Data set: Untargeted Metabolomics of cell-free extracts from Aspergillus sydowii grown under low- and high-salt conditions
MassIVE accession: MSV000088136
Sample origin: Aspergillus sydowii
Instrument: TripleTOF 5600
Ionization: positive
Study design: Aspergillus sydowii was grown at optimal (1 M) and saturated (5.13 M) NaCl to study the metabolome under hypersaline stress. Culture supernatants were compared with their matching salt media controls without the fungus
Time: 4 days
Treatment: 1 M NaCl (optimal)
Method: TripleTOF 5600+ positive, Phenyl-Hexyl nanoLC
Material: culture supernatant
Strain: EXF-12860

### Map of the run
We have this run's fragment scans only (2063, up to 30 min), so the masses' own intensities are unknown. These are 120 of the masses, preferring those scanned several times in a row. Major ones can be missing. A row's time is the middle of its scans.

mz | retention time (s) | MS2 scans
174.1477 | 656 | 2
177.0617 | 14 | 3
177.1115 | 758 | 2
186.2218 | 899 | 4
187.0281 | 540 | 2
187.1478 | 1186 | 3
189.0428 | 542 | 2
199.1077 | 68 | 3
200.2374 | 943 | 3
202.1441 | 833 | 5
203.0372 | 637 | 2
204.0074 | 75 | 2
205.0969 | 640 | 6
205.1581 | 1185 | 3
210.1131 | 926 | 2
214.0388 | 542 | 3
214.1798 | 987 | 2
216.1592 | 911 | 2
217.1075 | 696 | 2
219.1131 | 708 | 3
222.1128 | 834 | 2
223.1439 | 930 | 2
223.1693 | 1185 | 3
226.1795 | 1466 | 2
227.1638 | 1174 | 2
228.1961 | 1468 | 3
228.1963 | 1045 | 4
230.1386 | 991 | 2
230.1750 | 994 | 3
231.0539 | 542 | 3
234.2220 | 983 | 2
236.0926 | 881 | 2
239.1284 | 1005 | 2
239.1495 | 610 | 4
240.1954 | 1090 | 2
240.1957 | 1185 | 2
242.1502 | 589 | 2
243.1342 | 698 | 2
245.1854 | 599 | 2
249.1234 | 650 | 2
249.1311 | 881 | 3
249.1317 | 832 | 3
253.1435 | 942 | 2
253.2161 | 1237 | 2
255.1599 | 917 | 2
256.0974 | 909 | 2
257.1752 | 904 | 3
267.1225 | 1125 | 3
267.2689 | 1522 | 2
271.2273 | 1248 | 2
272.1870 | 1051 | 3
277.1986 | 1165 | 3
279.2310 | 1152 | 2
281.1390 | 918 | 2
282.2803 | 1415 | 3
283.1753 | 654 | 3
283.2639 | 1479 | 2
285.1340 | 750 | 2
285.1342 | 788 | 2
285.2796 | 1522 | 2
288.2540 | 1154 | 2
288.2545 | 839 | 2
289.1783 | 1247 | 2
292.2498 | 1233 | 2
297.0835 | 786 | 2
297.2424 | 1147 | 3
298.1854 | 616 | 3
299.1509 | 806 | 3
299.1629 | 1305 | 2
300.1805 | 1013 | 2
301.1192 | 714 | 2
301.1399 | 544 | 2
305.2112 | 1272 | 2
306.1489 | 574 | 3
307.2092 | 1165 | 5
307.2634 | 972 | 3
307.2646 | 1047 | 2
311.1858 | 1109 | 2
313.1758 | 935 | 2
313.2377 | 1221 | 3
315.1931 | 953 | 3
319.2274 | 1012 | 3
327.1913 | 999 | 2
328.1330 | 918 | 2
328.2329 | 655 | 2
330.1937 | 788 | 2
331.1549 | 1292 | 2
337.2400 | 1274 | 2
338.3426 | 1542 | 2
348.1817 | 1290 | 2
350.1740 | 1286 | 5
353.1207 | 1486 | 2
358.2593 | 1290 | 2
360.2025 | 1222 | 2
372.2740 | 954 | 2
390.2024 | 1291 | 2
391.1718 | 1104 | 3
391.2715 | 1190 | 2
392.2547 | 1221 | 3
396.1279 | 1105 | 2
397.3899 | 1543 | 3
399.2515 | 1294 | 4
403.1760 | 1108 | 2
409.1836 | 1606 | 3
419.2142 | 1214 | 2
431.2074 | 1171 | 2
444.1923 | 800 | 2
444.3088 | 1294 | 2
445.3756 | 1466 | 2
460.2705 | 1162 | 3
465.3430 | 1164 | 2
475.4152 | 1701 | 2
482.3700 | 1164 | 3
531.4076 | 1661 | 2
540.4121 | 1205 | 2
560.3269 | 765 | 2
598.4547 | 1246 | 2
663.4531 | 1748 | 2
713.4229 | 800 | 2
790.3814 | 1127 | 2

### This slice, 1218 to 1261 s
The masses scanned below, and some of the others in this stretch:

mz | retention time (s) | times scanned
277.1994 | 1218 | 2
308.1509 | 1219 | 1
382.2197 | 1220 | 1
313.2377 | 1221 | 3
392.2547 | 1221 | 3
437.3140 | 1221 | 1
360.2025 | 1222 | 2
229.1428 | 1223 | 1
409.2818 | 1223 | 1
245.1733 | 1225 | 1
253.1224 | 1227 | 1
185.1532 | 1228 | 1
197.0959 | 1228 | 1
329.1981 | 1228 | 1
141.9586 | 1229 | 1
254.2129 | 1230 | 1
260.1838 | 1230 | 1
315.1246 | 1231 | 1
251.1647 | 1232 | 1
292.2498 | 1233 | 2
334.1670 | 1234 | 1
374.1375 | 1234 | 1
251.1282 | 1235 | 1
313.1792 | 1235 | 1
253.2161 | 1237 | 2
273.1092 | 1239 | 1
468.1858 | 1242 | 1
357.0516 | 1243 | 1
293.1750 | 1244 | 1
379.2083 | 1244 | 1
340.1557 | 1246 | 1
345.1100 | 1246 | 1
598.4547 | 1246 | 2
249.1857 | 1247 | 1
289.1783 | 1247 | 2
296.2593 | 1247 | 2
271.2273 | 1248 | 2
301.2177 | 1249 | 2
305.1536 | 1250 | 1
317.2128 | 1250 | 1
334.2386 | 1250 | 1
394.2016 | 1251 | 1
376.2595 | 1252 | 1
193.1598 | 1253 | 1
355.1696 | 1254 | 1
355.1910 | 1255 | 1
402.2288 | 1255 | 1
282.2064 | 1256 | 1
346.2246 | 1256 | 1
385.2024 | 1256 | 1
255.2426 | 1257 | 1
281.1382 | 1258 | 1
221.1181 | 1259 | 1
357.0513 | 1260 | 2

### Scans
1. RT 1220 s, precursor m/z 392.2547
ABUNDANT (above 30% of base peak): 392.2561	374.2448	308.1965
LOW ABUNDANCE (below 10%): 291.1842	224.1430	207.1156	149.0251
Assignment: C21H34N3O4+; most likely C21H33N3O4 as [M+H]+. No structure assigned. Confidence 0.99.
Annotated peaks:
- 207.1156 = C16H15+
- 291.1842 = C20H23N2+
- 308.1965 = C16H26N3O3+ (loss of C5H8O)
- 374.2448 = C21H32N3O3+ (loss of H2O)
- 392.2561 = C21H34N3O4+ (precursor)
Structure candidates for C21H33N3O4 [M+H]+, most likely first:
- CC(C)(C)C(=O)Nc1cc(NC(=O)C(C)(C)C)c(O)c(NC(=O)C(C)(C)C)c1 (in silico) (4%)
- CC(C)CC(=O)Nc1cc(NC(=O)CC(C)C)c(O)c(NC(=O)CC(C)C)c1 (in silico) (4%)
- CCCCC(=O)Nc1cc(NC(=O)CCCC)c(O)c(NC(=O)CCCC)c1 (in silico) (3%)
- not listed (89%)

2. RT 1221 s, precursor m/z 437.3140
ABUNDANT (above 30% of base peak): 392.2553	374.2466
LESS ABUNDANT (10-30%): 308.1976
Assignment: Best ion formula, uncertain: C23H41N4O4+. Confidence 0.54.
Annotated peaks:
- 308.1976 = C16H26N3O3+ (loss of C7H15NO)
- 374.2466 = C21H32N3O3+
- 392.2553 = C21H34N3O4+ (loss of C2H7N)

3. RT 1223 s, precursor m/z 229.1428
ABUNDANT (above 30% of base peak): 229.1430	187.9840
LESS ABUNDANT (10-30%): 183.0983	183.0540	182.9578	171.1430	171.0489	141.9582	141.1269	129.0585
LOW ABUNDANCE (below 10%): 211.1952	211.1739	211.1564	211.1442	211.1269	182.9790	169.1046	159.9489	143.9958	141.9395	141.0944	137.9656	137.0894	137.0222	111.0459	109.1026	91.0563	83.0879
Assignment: Best ion formula, uncertain: C12H21O4+. The call may need more than this one scan.

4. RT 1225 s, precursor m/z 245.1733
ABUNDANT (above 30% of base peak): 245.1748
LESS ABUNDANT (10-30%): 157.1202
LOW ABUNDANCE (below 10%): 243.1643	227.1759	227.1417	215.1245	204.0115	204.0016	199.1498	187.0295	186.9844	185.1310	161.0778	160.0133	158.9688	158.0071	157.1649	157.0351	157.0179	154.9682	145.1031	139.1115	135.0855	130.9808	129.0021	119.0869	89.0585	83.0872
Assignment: Small ions: 89.0585 C4H9O2+. Commonly read as 89.0585 (polyethylene glycol unit), though other structures fit. Formula: undetermined. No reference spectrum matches.

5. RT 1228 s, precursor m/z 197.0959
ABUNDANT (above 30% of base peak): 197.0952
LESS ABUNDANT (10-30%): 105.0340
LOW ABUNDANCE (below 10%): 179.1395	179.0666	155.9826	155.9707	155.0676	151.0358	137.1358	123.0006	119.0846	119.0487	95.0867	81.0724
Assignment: C14H13O+; most likely C14H12O as [M+H]+. No structure assigned.

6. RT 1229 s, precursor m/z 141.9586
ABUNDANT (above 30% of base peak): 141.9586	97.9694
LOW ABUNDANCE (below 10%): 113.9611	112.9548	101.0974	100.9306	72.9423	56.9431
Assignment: Likely inorganic or metal-containing ion. Confidence 0.80.

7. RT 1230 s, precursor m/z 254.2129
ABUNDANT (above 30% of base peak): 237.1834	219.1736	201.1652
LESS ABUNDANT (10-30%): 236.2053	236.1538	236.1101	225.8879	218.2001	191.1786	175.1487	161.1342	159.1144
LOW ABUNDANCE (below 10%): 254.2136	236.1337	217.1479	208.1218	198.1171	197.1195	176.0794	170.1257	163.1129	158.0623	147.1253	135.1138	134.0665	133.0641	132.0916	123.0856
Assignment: Composition C15H28NO2+; not identified further. Confidence 0.98.
Annotated peaks:
- 133.0641 = C9H9O+
- 175.1487 = C13H19+
- 191.1786 = C14H23+ (loss of CH5NO2)
- 201.1652 = C15H21+ (loss of 2 H2O + NH3)
- 219.1736 = C15H23O+ (loss of H2O + NH3)
- 237.1834 = C15H25O2+ (loss of NH3)
- 254.2136 = C15H28NO2+ (precursor)

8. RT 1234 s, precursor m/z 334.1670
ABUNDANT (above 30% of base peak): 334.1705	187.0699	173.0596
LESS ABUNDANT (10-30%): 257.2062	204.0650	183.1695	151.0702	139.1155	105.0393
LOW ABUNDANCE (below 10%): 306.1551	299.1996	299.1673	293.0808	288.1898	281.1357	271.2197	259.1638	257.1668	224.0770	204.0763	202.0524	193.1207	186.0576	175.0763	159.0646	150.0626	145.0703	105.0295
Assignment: Formula: undetermined. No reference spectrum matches.

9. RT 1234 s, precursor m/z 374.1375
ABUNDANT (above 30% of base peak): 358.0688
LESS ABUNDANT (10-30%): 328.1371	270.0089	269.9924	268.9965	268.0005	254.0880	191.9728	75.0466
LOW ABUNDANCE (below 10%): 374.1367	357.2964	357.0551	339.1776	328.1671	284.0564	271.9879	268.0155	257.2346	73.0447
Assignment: Best ion formula, uncertain: C21H21NNaO4+. Another ion of the same compound would help confirm this. Some main peaks are unassigned, so the spectrum may be mixed.

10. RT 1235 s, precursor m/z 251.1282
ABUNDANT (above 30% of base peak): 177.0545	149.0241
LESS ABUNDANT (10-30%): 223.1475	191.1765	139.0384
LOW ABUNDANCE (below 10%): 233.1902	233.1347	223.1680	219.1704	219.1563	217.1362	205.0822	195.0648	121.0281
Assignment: C14H19O4+; most likely C14H18O4 as [M+H]+. No structure assigned. Confidence 0.93.
Annotated peaks:
- 121.0281 = C7H5O2+ (loss of C7H14O2)
- 139.0384 = C7H7O3+ (loss of C7H12O)
- 149.0241 = C8H5O3+ (loss of C6H14O)
- 177.0545 = C10H9O3+ (loss of C4H10O)

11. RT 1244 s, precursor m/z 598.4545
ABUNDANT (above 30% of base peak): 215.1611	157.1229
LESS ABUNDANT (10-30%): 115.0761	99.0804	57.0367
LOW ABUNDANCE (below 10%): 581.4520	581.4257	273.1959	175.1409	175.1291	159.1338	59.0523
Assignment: C30H64NO10+; most likely C30H60O10 as [M+NH4]+. No structure assigned. Confidence 0.96.
Annotated peaks:
- 99.0804 = C6H11O+
- 115.0761 = C6H11O2+
- 157.1229 = C9H17O2+
- 581.4257 = C30H61O10+ (loss of NH3)
Structure candidates for C30H60O10 [M+NH4]+, most likely first:
- C=CCOCC(C)OCC(C)OCC(C)OCC(C)OCC(C)OCC(C)OCC(C)OCC(C)OCC(C)O (in silico) (8%)
- C=CCOC(C)COC(C)COC(C)COC(C)COC(C)COC(C)COC(C)COC(C)COC(C)CO (in silico) (8%)
- not listed (84%)

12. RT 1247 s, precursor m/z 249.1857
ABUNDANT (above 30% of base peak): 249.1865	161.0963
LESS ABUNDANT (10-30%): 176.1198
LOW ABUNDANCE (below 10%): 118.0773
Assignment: Composition C16H25O2+; not identified further. Confidence 0.96.
Annotated peaks:
- 161.0963 = C11H13O+ (loss of C5H12O)
- 249.1865 = C16H25O2+ (precursor)

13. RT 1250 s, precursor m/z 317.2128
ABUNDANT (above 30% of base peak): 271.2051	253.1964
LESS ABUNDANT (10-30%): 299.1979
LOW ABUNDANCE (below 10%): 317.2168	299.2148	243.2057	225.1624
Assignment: Composition C20H29O3+; not identified further. Confidence 0.99.
Annotated peaks:
- 253.1964 = C19H25+ (loss of CH2O2 + H2O)
- 271.2051 = C19H27O+ (loss of CH2O2)

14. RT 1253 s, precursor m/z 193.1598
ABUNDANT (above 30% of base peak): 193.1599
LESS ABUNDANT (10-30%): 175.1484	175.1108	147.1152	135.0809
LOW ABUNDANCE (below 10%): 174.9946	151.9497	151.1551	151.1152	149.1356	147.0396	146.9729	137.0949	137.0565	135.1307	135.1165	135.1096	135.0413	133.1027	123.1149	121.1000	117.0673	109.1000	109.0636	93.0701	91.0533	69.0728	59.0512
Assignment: C13H21O+; most likely C13H20O as [M+H]+. No structure assigned.

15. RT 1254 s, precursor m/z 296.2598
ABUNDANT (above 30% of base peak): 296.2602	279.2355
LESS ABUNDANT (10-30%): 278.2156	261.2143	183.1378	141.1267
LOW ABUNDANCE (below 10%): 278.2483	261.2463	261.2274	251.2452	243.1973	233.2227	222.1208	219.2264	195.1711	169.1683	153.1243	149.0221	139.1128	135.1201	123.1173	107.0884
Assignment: Best ion formula, uncertain: C18H34NO2+.

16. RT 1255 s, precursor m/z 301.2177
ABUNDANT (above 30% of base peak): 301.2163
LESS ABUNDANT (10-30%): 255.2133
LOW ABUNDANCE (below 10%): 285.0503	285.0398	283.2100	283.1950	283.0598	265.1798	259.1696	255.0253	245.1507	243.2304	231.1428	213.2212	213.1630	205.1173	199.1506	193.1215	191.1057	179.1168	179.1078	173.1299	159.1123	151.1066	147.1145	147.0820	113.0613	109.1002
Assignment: C20H29O2+; most likely C20H28O2 as [M+H]+. No structure assigned. Confidence 0.77.
Annotated peaks:
- 109.1002 = C8H13+ (loss of C12H16O2)
- 179.1078 = C11H15O2+ (loss of C9H14)
- 191.1057 = C12H15O2+ (loss of C8H14)
- 193.1215 = C12H17O2+ (loss of C8H12)
- 213.1630 = C16H21+ (loss of C4H8O2)
- 255.2133 = C19H27+ (loss of CH2O2)
- 259.1696 = C17H23O2+ (loss of C3H6)
- 301.2163 = C20H29O2+ (precursor)

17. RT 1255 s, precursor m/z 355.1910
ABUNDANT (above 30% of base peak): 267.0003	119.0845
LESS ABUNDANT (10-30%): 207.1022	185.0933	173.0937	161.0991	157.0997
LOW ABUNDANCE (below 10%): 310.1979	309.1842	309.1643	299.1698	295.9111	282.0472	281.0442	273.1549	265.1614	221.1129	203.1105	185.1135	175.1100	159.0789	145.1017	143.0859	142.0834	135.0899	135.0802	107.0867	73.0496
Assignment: Likely siloxane background ion. Confidence 0.95.

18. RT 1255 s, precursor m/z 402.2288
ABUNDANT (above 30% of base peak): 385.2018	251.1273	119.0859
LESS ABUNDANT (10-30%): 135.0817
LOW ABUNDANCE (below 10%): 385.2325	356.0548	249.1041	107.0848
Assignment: C23H32NO5+; most likely C23H28O5 as [M+NH4]+. No structure assigned. Confidence 0.87.
Annotated peaks:
- 107.0848 = C8H11+
- 119.0859 = C9H11+
- 135.0817 = C9H11O+
- 251.1273 = C14H19O4+ (loss of C9H13NO)
- 385.2018 = C23H29O5+ (loss of NH3)

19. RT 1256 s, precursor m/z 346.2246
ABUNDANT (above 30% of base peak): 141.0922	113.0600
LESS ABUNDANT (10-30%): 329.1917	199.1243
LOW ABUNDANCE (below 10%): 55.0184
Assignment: C17H32NO6+; most likely C17H28O6 as [M+NH4]+. No structure assigned. Confidence 0.98.
Annotated peaks:
- 113.0600 = C6H9O2+
- 141.0922 = C8H13O2+

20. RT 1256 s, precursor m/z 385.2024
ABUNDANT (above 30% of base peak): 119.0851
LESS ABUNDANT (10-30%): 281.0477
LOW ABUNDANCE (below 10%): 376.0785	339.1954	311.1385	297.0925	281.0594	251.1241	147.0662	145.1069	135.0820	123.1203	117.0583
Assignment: Comes out with scan 18, and the two masses fit one molecule, C23H28O5, as [M+NH4]+ there and [M+H]+ here. So this ion is probably C23H29O5+.
Annotated peaks:
- 119.0851 = C9H11+
- 135.0820 = C9H11O+
- 147.0662 = C6H11O4+
- 339.1954 = C22H27O3+ (loss of CH2O2)

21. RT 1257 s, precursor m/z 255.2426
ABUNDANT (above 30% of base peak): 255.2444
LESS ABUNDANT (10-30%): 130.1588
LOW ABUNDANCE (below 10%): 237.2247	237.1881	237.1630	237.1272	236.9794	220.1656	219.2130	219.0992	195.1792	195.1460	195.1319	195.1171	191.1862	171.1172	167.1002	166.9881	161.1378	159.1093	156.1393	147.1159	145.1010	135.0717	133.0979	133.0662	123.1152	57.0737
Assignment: Small ions: 156.1393 C9H18NO+, 130.1588 C8H20N+. Ranked ion formulas (unconfirmed): C15H31N2O+, score 0.10. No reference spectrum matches.

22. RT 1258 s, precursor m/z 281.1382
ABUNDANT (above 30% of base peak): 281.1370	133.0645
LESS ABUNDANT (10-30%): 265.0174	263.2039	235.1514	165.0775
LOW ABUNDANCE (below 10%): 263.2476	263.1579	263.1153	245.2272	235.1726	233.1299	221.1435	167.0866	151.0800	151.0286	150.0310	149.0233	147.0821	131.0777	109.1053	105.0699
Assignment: C15H21O5+; most likely C15H20O5 as [M+H]+. No structure assigned. Confidence 0.81.
Annotated peaks:
- 133.0645 = C9H9O+ (loss of C6H12O4)
- 149.0233 = C8H5O3+ (loss of C7H16O2)
- 167.0866 = C13H11+
- 281.1370 = C15H21O5+ (precursor)

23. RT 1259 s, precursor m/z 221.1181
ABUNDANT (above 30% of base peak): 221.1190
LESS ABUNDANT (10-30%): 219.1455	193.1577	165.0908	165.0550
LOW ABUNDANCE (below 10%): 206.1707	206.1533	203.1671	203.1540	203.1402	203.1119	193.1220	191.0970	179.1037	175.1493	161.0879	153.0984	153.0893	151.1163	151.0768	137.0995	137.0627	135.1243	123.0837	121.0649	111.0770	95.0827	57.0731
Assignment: Composition C13H17O3+; not identified further. This scan alone may not settle the call.

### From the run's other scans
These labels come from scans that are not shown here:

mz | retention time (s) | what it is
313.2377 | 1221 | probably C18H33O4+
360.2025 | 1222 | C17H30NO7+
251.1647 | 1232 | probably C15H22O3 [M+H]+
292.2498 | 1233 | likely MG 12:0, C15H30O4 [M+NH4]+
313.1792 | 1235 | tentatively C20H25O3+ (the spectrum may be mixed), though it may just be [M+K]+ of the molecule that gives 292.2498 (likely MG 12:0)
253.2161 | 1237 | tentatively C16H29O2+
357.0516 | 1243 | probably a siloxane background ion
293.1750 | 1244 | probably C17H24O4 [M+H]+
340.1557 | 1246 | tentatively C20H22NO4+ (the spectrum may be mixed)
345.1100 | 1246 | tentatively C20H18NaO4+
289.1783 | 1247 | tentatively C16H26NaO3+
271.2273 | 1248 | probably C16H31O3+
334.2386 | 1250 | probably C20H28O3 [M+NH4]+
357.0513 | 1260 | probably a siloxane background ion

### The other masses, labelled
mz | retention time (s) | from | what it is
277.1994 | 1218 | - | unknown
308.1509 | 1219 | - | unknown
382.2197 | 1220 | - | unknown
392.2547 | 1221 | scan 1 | probably C21H33N3O4 [M+H]+
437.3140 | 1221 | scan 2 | tentatively C23H41N4O4+
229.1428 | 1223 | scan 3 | tentatively C12H21O4+
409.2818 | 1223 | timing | probably [M+NH4]+ of the molecule that gives 392.2547 (C21H33N3O4)
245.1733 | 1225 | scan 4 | unknown
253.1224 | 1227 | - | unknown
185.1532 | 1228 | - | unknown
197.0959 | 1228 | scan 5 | probably C14H12O [M+H]+
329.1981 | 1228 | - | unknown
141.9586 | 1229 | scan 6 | probably an inorganic or metal-containing ion
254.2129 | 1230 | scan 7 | C15H28NO2+
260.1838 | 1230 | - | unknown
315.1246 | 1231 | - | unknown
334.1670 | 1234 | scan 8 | unknown
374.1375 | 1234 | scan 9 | tentatively C21H21NNaO4+ (the spectrum may be mixed)
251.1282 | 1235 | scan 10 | probably C14H18O4 [M+H]+
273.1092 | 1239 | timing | probably [M+Na]+ of the molecule that gives 251.1282 (C14H18O4)
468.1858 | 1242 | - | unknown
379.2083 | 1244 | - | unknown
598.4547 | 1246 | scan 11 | probably C30H60O10 [M+NH4]+
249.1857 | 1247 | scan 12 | C16H25O2+
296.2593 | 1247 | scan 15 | tentatively C18H34NO2+
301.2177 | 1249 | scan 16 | probably C20H28O2 [M+H]+
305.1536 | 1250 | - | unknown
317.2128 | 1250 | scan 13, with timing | probably [M+H]+ of the molecule that gives 334.2386 (C20H28O3)
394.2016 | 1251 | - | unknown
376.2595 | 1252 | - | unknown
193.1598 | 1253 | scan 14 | probably C13H20O [M+H]+
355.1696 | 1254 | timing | probably [M+K]+ of the molecule that gives 334.2386 (C20H28O3)
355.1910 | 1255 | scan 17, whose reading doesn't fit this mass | unknown
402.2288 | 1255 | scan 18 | probably C23H28O5 [M+NH4]+
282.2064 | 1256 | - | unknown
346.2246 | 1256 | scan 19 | probably C17H28O6 [M+NH4]+
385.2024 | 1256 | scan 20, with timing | probably [M+H]+ of the molecule that gives 402.2288 (C23H28O5)
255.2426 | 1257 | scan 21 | unknown
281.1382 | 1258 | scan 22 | probably C15H20O5 [M+H]+
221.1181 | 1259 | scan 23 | probably C13H17O3+

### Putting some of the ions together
- At 1221 s, 2 masses probably come from one molecule, C21H33N3O4: 392.2547 [M+H]+ and 409.2818 [M+NH4]+.
- At 1235 s, 2 masses probably come from one molecule, C14H18O4: 251.1282 [M+H]+ and 273.1092 [M+Na]+.
- At 1250 s, 3 masses probably come from one molecule, C20H28O3: 334.2386 [M+NH4]+, 317.2128 [M+H]+ and 355.1696 [M+K]+.
- At 1255 s, 2 masses probably come from one molecule, C23H28O5: 402.2288 [M+NH4]+ and 385.2024 [M+H]+.